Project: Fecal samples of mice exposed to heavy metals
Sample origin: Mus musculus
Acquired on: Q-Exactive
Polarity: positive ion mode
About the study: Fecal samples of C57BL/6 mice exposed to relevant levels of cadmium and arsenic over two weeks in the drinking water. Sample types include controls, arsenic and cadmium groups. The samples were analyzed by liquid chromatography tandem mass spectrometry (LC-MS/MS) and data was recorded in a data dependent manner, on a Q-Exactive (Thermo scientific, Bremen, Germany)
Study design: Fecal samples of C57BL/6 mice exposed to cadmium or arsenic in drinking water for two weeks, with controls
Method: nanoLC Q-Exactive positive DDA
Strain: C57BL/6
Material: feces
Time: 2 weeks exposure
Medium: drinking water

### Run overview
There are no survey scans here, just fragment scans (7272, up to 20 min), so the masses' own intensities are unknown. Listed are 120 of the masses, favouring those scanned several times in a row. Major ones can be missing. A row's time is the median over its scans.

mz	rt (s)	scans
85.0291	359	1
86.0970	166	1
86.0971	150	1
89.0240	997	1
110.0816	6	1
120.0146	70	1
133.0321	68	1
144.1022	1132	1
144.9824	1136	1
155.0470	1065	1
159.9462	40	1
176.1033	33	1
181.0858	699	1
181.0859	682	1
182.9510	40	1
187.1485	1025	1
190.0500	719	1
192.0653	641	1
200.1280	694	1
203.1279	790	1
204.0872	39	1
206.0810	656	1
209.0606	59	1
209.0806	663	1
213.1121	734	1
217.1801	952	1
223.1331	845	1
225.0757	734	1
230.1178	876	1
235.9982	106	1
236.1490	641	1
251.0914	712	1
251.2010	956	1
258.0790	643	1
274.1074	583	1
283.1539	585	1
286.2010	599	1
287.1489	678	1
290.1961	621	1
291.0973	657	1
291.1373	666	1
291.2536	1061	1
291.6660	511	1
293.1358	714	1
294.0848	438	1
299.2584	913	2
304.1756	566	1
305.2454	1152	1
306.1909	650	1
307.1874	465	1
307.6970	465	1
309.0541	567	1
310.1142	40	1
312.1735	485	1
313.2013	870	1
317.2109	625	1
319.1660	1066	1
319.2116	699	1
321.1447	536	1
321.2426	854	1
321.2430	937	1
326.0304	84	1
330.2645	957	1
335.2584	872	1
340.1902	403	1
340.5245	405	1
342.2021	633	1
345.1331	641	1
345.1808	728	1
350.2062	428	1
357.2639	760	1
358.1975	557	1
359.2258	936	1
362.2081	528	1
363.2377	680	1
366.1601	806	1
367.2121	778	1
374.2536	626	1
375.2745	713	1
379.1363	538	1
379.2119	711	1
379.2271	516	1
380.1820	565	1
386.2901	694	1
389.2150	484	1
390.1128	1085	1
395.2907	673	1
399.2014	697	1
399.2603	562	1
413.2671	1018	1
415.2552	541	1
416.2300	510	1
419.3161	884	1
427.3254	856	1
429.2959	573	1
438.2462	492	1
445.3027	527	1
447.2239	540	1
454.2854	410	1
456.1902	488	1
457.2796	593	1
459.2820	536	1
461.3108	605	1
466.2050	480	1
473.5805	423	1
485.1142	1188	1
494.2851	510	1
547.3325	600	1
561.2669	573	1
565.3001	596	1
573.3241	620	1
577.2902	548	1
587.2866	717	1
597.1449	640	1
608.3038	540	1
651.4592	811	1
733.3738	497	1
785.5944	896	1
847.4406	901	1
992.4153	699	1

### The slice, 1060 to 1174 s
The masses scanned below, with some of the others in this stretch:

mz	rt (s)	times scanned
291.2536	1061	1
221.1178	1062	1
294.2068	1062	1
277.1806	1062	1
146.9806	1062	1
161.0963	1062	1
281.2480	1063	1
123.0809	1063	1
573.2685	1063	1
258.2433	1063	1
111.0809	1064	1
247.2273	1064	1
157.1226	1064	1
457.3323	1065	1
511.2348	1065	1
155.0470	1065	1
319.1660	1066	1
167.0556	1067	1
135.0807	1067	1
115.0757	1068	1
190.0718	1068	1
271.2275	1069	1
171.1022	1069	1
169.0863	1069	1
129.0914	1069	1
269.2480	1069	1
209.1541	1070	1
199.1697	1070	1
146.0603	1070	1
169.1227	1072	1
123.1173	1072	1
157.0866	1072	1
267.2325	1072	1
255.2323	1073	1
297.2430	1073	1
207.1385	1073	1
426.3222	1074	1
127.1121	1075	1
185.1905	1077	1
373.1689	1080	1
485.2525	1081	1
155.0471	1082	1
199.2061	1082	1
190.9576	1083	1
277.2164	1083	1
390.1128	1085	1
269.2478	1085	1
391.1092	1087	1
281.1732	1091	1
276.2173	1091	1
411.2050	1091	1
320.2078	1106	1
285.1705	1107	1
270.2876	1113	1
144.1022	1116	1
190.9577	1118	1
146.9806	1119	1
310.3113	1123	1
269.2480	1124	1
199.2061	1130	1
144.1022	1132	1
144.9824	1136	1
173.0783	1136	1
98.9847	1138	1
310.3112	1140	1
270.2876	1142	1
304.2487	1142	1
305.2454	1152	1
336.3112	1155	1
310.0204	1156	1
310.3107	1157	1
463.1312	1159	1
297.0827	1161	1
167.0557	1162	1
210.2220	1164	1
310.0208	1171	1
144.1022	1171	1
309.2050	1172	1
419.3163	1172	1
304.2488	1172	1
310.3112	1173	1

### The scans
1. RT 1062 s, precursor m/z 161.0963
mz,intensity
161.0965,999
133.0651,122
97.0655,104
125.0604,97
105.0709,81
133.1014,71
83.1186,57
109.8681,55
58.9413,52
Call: C11H13O+; most likely C11H12O as [M+H]+. No structure assigned.
Chance of each structure:
- 0.13 1-ethoxy-4-prop-1-ynylbenzene, CC#Cc1ccc(OCC)cc1 as [M+H]+
- 0.07 Ethyl 3-phenylpropionate, CCOC(=O)CCc1ccccc1 as [M+H-H2O]+
- 0.06 4-methyl-2,3-dihydro-1H-indene-5-carbaldehyde, Cc1c(C=O)ccc2c1CCC2 as [M+H]+
- 0.74 not listed
Assigned peaks:
- 97.0655 C6H9O+ (loss of C5H4)
- 105.0709 C8H9+ (loss of C3H4O)
- 133.0651 C9H9O+ (loss of C2H4)
- 133.1014 C10H13+ (loss of CO)
- 161.0965 C11H13O+ (precursor)

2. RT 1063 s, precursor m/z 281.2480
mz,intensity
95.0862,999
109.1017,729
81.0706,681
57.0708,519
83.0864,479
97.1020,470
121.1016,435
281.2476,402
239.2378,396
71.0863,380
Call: Ion formula C18H33O2+; adduct and structure open.
Assigned peaks:
- 57.0708 C4H9+
- 71.0863 C5H11+
- 81.0706 C6H9+
- 83.0864 C6H11+ (loss of C12H22O2)
- 95.0862 C7H11+ (loss of C11H22O2)
- 97.1020 C7H13+ (loss of C11H20O2)
- 109.1017 C8H13+ (loss of C10H20O2)
- 121.1016 C9H13+ (loss of C9H20O2)
- 239.2378 C16H31O+ (loss of C2H2O)
- 281.2476 C18H33O2+ (precursor)

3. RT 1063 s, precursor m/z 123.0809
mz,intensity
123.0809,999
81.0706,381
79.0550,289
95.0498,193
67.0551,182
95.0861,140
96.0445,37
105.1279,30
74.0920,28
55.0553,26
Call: Ion formula C8H11O+; adduct and structure open. Possibly formed in the source.
Assigned peaks:
- 55.0553 C4H7+ (loss of C4H4O)
- 67.0551 C5H7+ (loss of C3H4O)
- 79.0550 C6H7+ (loss of C2H4O)
- 81.0706 C6H9+ (loss of C2H2O)
- 95.0498 C6H7O+ (loss of C2H4)
- 95.0861 C7H11+ (loss of CO)
- 123.0809 C8H11O+ (precursor)

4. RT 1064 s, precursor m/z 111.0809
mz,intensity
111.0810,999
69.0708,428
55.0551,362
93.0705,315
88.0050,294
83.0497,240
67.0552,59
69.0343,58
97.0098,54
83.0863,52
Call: Ion formula C7H11O+; adduct and structure open. Class: Organooxygen compounds.
Assigned peaks:
- 55.0551 C4H7+ (loss of C3H4O)
- 67.0552 C5H7+ (loss of C2H4O)
- 69.0343 C4H5O+ (loss of C3H6)
- 69.0708 C5H9+ (loss of C2H2O)
- 83.0497 C5H7O+ (loss of C2H4)
- 83.0863 C6H11+ (loss of CO)
- 93.0705 C7H9+ (loss of H2O)
- 111.0810 C7H11O+ (precursor)

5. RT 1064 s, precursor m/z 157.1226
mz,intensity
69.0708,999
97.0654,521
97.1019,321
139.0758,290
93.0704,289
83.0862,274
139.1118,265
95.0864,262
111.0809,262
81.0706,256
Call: C9H17O2+; most likely C9H16O2 as [M+H]+. No structure assigned. Class: Lactones.
Chance of each structure for C9H16O2 [M+H]+:
- 0.04 Hept-trans-2-en-1-yl acetate, CCCCC=CCOC(C)=O
- 0.04 hex-2-en-1-yl propanoate, CCCC=CCOC(=O)CC
- 0.04 Delta-nonalactone, CCCCC1CCCC(=O)O1
- 0.03 Allyl hexanoate, C=CCOC(=O)CCCCC
- 0.85 not listed
Assigned peaks:
- 69.0708 C5H9+ (loss of C4H8O2)
- 81.0706 C6H9+ (loss of C3H8O2)
- 83.0862 C6H11+ (loss of C3H6O2)
- 93.0704 C7H9+
- 95.0864 C7H11+ (loss of C2H6O2)
- 97.0654 C6H9O+ (loss of C3H8O)
- 97.1019 C7H13+ (loss of C2H4O2)
- 111.0809 C7H11O+ (loss of C2H6O)
- 139.1118 C9H15O+ (loss of H2O)

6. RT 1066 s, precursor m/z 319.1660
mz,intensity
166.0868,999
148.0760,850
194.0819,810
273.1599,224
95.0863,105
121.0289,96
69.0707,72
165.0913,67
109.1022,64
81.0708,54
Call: C17H23N2O4+; most likely C17H22N2O4 as [M+H]+. No structure assigned.
Assigned peaks:
- 69.0707 C5H9+
- 81.0708 C6H9+
- 95.0863 C7H11+
- 109.1022 C8H13+
- 121.0289 C7H5O2+ (loss of C10H18N2O2)
- 148.0760 C9H10NO+ (loss of C8H13NO3)
- 165.0913 C10H13O2+ (loss of C7H10N2O2)
- 166.0868 C9H12NO2+ (loss of C8H11NO2)
- 194.0819 C10H12NO3+ (loss of C7H11NO)
- 273.1599 C16H21N2O2+ (loss of CH2O2)

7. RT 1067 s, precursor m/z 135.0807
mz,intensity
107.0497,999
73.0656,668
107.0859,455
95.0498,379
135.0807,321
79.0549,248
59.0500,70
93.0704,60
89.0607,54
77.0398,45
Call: Ion formula C9H11O+; adduct and structure open.
Assigned peaks:
- 59.0500 C3H7O+ (loss of C6H4)
- 77.0398 C6H5+ (loss of C3H6O)
- 79.0549 C6H7+ (loss of C3H4O)
- 93.0704 C7H9+ (loss of C2H2O)
- 95.0498 C6H7O+ (loss of C3H4)
- 107.0497 C7H7O+ (loss of C2H4)
- 107.0859 C8H11+ (loss of CO)
- 135.0807 C9H11O+ (precursor)

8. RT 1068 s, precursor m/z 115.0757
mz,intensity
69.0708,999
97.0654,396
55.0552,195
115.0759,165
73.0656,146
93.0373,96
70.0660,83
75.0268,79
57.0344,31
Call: C6H11O2+; most likely C6H10O2 as [M+H]+. No structure assigned. Class: Lactones.
Assigned peaks:
- 55.0552 C4H7+ (loss of C2H4O2)
- 69.0708 C5H9+ (loss of CH2O2)
- 73.0656 C4H9O+ (loss of C2H2O)
- 97.0654 C6H9O+ (loss of H2O)
- 115.0759 C6H11O2+ (precursor)

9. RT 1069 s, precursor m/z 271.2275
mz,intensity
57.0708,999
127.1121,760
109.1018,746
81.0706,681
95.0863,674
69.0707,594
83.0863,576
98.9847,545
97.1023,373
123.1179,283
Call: Ion formula C16H31O3+; adduct and structure open.
Assigned peaks:
- 57.0708 C4H9+
- 69.0707 C5H9+
- 81.0706 C6H9+ (loss of C10H22O3)
- 83.0863 C6H11+ (loss of C10H20O3)
- 95.0863 C7H11+ (loss of C9H20O3)
- 97.1023 C7H13+ (loss of C9H18O3)
- 109.1018 C8H13+ (loss of C8H18O3)
- 123.1179 C9H15+ (loss of C7H16O3)
- 127.1121 C8H15O+ (loss of C8H16O2)

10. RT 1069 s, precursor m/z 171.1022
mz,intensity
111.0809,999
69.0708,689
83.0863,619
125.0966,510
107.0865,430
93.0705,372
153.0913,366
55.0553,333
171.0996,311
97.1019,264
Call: C9H15O3+; most likely C9H14O3 as [M+H]+. No structure assigned.
Chance of each structure for C9H14O3 [M+H]+:
- 0.18 4-hydroxybut-2-enyl 2-methylbut-2-enoate, CC=C(C)C(=O)OCC=CCO
- 0.04 [(Z)-hex-2-enyl] 2-oxopropanoate, CCCC=CCOC(=O)C(C)=O
- 0.78 not listed
Assigned peaks:
- 55.0553 C4H7+ (loss of C5H8O3)
- 69.0708 C5H9+ (loss of C4H6O3)
- 83.0863 C6H11+ (loss of C3H4O3)
- 93.0705 C7H9+ (loss of C2H6O3)
- 97.1019 C7H13+ (loss of C2H2O3)
- 107.0865 C8H11+ (loss of CH2O2 + H2O)
- 111.0809 C7H11O+ (loss of C2H4O2)
- 125.0966 C8H13O+ (loss of CH2O2)
- 153.0913 C9H13O2+ (loss of H2O)

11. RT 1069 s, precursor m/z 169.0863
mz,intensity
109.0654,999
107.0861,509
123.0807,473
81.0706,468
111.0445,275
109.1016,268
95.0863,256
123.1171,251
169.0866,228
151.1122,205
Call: Ion formula C9H13O3+; adduct and structure open.
Assigned peaks:
- 81.0706 C6H9+ (loss of C3H4O3)
- 95.0863 C7H11+ (loss of C2H2O3)
- 107.0861 C8H11+ (loss of CH2O3)
- 109.0654 C7H9O+ (loss of C2H4O2)
- 111.0445 C6H7O2+ (loss of C3H6O)
- 123.0807 C8H11O+ (loss of CH2O2)
- 169.0866 C9H13O3+ (precursor)

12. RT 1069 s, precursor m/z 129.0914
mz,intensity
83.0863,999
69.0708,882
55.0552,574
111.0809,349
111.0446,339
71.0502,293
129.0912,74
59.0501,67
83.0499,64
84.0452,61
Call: C7H13O2+; most likely C7H12O2 as [M+H]+. No structure assigned.
Assigned peaks:
- 55.0552 C4H7+ (loss of C3H6O2)
- 59.0501 C3H7O+ (loss of C4H6O)
- 69.0708 C5H9+ (loss of C2H4O2)
- 71.0502 C4H7O+ (loss of C3H6O)
- 83.0499 C5H7O+ (loss of C2H6O)
- 83.0863 C6H11+ (loss of CH2O2)
- 111.0809 C7H11O+ (loss of H2O)
- 129.0912 C7H13O2+ (precursor)

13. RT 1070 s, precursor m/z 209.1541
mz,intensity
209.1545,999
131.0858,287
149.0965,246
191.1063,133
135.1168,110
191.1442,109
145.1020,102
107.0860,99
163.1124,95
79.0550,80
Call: Ion formula C13H21O2+; adduct and structure open.
Assigned peaks:
- 79.0550 C6H7+ (loss of C7H14O2)
- 107.0860 C8H11+ (loss of C5H10O2)
- 131.0858 C10H11+
- 135.1168 C10H15+ (loss of C3H6O2)
- 145.1020 C11H13+
- 149.0965 C10H13O+ (loss of C3H8O)
- 163.1124 C11H15O+ (loss of C2H6O)
- 191.1442 C13H19O+ (loss of H2O)
- 209.1545 C13H21O2+ (precursor)

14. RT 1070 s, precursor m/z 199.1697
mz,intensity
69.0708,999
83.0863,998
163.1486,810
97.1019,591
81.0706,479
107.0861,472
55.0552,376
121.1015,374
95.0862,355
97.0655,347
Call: C12H23O2+; most likely C12H22O2 as [M+H]+. No structure assigned.
Chance of each structure for C12H22O2 [M+H]+:
- 0.06 5-Dodecanolide, CCCCCCCC1CCCC(=O)O1
- 0.04 oct-7-enyl 2-methylpropanoate, C=CCCCCCCOC(=O)C(C)C
- 0.90 not listed
Assigned peaks:
- 55.0552 C4H7+ (loss of C8H16O2)
- 69.0708 C5H9+ (loss of C7H14O2)
- 81.0706 C6H9+ (loss of C6H14O2)
- 83.0863 C6H11+ (loss of C6H12O2)
- 95.0862 C7H11+ (loss of C5H12O2)
- 97.0655 C6H9O+ (loss of C6H14O)
- 97.1019 C7H13+ (loss of C5H10O2)
- 107.0861 C8H11+
- 121.1015 C9H13+
- 163.1486 C12H19+ (loss of 2 H2O)

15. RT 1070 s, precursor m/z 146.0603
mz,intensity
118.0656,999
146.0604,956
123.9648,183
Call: Ion formula C9H8NO+; adduct and structure open.
Assigned peaks:
- 118.0656 C8H8N+ (loss of CO)
- 146.0604 C9H8NO+ (precursor)

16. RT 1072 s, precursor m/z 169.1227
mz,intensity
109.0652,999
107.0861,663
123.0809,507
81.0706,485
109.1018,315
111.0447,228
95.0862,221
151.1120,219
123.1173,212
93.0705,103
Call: Ion formula C10H17O2+; adduct and structure open.
Assigned peaks:
- 81.0706 C6H9+ (loss of C4H8O2)
- 93.0705 C7H9+ (loss of C3H8O2)
- 95.0862 C7H11+ (loss of C3H6O2)
- 107.0861 C8H11+ (loss of C2H6O2)
- 109.0652 C7H9O+ (loss of C3H8O)
- 109.1018 C8H13+ (loss of C2H4O2)
- 111.0447 C6H7O2+ (loss of C4H10)
- 123.0809 C8H11O+ (loss of C2H6O)
- 123.1173 C9H15+ (loss of CH2O2)
- 151.1120 C10H15O+ (loss of H2O)

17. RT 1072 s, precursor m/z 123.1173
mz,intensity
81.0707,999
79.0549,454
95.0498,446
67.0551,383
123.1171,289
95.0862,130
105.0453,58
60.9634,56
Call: Ion formula C9H15+; adduct and structure open.
Assigned peaks:
- 67.0551 C5H7+ (loss of C4H8)
- 79.0549 C6H7+ (loss of C3H8)
- 81.0707 C6H9+ (loss of C3H6)
- 95.0862 C7H11+ (loss of C2H4)
- 123.1171 C9H15+ (precursor)

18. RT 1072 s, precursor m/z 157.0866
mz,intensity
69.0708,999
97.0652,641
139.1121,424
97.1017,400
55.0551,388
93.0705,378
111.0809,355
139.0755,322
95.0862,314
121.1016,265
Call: C8H13O3+; most likely C8H12O3 as [M+H]+. No structure assigned.
Assigned peaks:
- 55.0551 C4H7+ (loss of C4H6O3)
- 69.0708 C5H9+ (loss of C3H4O3)
- 93.0705 C7H9+ (loss of CH2O2 + H2O)
- 95.0862 C7H11+ (loss of CH2O3)
- 97.0652 C6H9O+ (loss of C2H4O2)
- 111.0809 C7H11O+ (loss of CH2O2)
- 139.0755 C8H11O2+ (loss of H2O)

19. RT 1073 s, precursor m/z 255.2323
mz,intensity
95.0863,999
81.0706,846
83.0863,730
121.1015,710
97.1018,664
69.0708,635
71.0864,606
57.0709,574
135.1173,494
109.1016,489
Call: Ion formula C16H31O2+; adduct and structure open.
Assigned peaks:
- 57.0709 C4H9+ (loss of C12H22O2)
- 69.0708 C5H9+ (loss of C11H22O2)
- 71.0864 C5H11+ (loss of C11H20O2)
- 81.0706 C6H9+ (loss of C10H22O2)
- 83.0863 C6H11+ (loss of C10H20O2)
- 95.0863 C7H11+ (loss of C9H20O2)
- 97.1018 C7H13+ (loss of C9H18O2)
- 109.1016 C8H13+ (loss of C8H18O2)
- 121.1015 C9H13+
- 135.1173 C10H15+

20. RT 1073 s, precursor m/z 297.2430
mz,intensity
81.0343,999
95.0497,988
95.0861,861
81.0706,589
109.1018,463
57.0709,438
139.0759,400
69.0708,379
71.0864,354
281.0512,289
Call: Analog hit: FA 18:1 | [M+H]+ | delta +13.9793 | +O -H2. 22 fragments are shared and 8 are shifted. Ion C18H33O3+, neutral C18H32O3. The formula is firmer than the structure.
Assigned peaks:
- 57.0709 C4H9+
- 69.0708 C5H9+
- 71.0864 C5H11+
- 81.0343 C5H5O+
- 81.0706 C6H9+
- 95.0497 C6H7O+
- 95.0861 C7H11+
- 109.1018 C8H13+ (loss of C10H20O3)
- 139.0759 C8H11O2+ (loss of C10H22O)

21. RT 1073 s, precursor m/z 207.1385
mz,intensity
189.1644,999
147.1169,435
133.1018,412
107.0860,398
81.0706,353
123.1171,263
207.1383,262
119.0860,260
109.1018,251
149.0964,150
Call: Ion formula C13H19O2+; adduct and structure open.
Assigned peaks:
- 81.0706 C6H9+ (loss of C7H10O2)
- 107.0860 C8H11+ (loss of C5H8O2)
- 109.1018 C8H13+ (loss of C5H6O2)
- 119.0860 C9H11+ (loss of C4H8O2)
- 123.1171 C9H15+ (loss of C4H4O2)
- 133.1018 C10H13+ (loss of C3H6O2)
- 147.1169 C11H15+ (loss of C2H4O2)
- 149.0964 C10H13O+ (loss of C3H6O)
- 207.1383 C13H19O2+ (precursor)

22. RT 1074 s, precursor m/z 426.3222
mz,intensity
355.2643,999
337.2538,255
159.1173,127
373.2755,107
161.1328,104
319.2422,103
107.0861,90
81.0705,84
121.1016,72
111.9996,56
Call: C24H40O5, [M+NH4]+: cholic acid or an isomer (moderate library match). CC(CCC(=O)O)C1CCC2C3C(O)CC4CC(O)CCC4(C)C3CC(O)C12C. Compound class: Lipids and lipid-like molecules > Steroids and steroid derivatives.
Assigned peaks:
- 81.0705 C6H9+
- 121.1016 C9H13+
- 159.1173 C12H15+
- 161.1328 C12H17+
- 337.2538 C24H33O+
- 355.2643 C24H35O2+
- 373.2755 C24H37O3+ (loss of 2 H2O + NH3)

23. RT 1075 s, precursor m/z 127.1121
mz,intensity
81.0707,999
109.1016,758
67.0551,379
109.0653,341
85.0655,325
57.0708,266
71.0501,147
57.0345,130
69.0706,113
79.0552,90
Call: C8H15O+; most likely C8H14O as [M+H]+. No structure assigned.
Assigned peaks:
- 57.0345 C3H5O+ (loss of C5H10)
- 57.0708 C4H9+ (loss of C4H6O)
- 67.0551 C5H7+ (loss of C3H8O)
- 69.0706 C5H9+ (loss of C3H6O)
- 71.0501 C4H7O+ (loss of C4H8)
- 79.0552 C6H7+
- 81.0707 C6H9+ (loss of C2H6O)
- 85.0655 C5H9O+ (loss of C3H6)
- 109.1016 C8H13+ (loss of H2O)

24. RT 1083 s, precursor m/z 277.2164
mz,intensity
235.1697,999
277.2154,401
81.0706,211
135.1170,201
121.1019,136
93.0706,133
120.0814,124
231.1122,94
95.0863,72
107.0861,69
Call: Losses from the precursor: C3H6 to 235.1697. Tentative formulas, best first: C18H29O2+, score 0.87. If C18H29O2+: fragment formulas: 235.1697 C15H23O2+, 135.1170 C10H15+, 121.1019 C9H13+, 107.0861 C8H11+, 95.0863 C7H11+, 93.0706 C7H9+, 81.0706 C6H9+. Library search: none.

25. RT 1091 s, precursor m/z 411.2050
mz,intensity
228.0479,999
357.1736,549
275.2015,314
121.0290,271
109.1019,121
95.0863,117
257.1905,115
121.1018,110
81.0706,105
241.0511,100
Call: Losses from the precursor: 3 H2O to 357.1736. By mass alone: 121.1018 C9H13+, 109.1019 C8H13+, 95.0863 C7H11+, 81.0706 C6H9+. Formula: undetermined. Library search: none.

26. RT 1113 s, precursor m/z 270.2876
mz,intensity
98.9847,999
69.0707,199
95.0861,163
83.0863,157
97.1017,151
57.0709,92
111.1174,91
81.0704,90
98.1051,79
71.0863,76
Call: Tentative composition C18H37O+. The selected precursor is its M+1 isotope peak.

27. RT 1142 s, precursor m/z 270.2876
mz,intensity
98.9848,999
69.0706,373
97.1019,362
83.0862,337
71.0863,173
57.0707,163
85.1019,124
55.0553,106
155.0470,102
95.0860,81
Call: Tentative composition C18H37O+. The selected precursor is its M+1 isotope peak.

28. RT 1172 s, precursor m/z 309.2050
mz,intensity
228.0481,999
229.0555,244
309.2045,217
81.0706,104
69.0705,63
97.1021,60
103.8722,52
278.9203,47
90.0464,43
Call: Tentative composition C18H29O4+. This scan alone may not settle the call. Much of the strong signal is not assigned to this ion.

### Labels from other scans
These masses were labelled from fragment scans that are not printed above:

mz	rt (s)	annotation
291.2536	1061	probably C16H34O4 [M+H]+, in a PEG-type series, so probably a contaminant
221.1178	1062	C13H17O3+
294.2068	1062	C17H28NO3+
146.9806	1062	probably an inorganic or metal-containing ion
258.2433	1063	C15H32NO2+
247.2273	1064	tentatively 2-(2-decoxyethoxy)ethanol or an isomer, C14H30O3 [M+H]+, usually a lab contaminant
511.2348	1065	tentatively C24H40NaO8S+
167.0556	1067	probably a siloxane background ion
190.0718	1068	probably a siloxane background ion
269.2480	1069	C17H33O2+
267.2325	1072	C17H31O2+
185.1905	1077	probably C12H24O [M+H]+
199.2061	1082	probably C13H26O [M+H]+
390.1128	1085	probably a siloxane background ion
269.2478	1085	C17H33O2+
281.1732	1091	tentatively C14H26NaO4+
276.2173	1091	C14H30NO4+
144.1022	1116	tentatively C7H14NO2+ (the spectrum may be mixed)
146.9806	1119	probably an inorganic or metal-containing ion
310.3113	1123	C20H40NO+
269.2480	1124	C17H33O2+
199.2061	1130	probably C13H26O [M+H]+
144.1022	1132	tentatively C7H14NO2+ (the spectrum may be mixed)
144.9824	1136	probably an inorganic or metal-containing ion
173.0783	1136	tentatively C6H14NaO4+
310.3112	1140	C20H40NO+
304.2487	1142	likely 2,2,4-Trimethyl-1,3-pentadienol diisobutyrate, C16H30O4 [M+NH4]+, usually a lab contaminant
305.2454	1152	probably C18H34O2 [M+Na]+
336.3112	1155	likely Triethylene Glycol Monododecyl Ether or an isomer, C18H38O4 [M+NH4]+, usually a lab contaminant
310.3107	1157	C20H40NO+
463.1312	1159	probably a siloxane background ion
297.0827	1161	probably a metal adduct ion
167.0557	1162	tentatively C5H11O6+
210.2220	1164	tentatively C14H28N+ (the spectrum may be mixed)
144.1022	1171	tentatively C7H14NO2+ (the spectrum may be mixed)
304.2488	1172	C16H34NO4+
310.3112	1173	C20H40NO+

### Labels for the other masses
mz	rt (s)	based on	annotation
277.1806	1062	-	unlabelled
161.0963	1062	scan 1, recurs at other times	probably C11H12O [M+H]+ (perhaps background, or a peak's tail)
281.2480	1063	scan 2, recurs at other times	C18H33O2+ (perhaps background, or a peak's tail)
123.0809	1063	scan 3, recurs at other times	C8H11O+ (perhaps background, or a peak's tail)
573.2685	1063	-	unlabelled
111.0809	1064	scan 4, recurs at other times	C7H11O+ (perhaps background, or a peak's tail)
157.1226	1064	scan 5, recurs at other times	probably C9H16O2 [M+H]+ (perhaps background, or a peak's tail)
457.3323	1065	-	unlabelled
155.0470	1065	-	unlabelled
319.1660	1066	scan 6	probably C17H22N2O4 [M+H]+
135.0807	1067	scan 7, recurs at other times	C9H11O+ (perhaps background, or a peak's tail)
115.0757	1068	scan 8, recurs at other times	probably C6H10O2 [M+H]+ (perhaps background, or a peak's tail)
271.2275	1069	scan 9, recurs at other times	C16H31O3+ (perhaps background, or a peak's tail)
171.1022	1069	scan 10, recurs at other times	probably C9H14O3 [M+H]+ (perhaps background, or a peak's tail)
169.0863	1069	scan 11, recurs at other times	C9H13O3+ (perhaps background, or a peak's tail)
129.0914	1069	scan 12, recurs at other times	probably C7H12O2 [M+H]+ (perhaps background, or a peak's tail)
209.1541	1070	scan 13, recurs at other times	C13H21O2+ (perhaps background, or a peak's tail)
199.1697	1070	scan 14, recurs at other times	probably C12H22O2 [M+H]+ (perhaps background, or a peak's tail)
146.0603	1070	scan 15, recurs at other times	C9H8NO+ (perhaps background, or a peak's tail)
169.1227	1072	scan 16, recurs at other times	C10H17O2+ (perhaps background, or a peak's tail)
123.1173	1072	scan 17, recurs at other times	C9H15+ (perhaps background, or a peak's tail)
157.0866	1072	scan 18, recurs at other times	probably C8H12O3 [M+H]+ (perhaps background, or a peak's tail)
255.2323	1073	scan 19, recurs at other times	C16H31O2+ (perhaps background, or a peak's tail)
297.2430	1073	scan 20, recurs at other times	probably C18H32O3 [M+H]+ (perhaps background, or a peak's tail)
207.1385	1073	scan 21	C13H19O2+
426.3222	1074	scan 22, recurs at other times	tentatively cholic acid or an isomer, C24H40O5 [M+NH4]+ (perhaps background, or a peak's tail)
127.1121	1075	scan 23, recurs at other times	probably C8H14O [M+H]+ (perhaps background, or a peak's tail)
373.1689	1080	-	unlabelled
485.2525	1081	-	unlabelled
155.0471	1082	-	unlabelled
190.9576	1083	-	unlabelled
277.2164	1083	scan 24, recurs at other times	unlabelled (perhaps background, or a peak's tail)
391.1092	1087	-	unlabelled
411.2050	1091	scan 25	unlabelled
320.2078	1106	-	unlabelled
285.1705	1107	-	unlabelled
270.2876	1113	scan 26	perhaps an isotope peak of C18H37O+
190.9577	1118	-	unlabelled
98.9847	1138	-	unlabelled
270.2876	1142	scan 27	perhaps an isotope peak of C18H37O+
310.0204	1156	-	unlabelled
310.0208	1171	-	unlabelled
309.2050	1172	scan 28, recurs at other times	tentatively C18H29O4+ (the spectrum may be mixed) (perhaps background, or a peak's tail)
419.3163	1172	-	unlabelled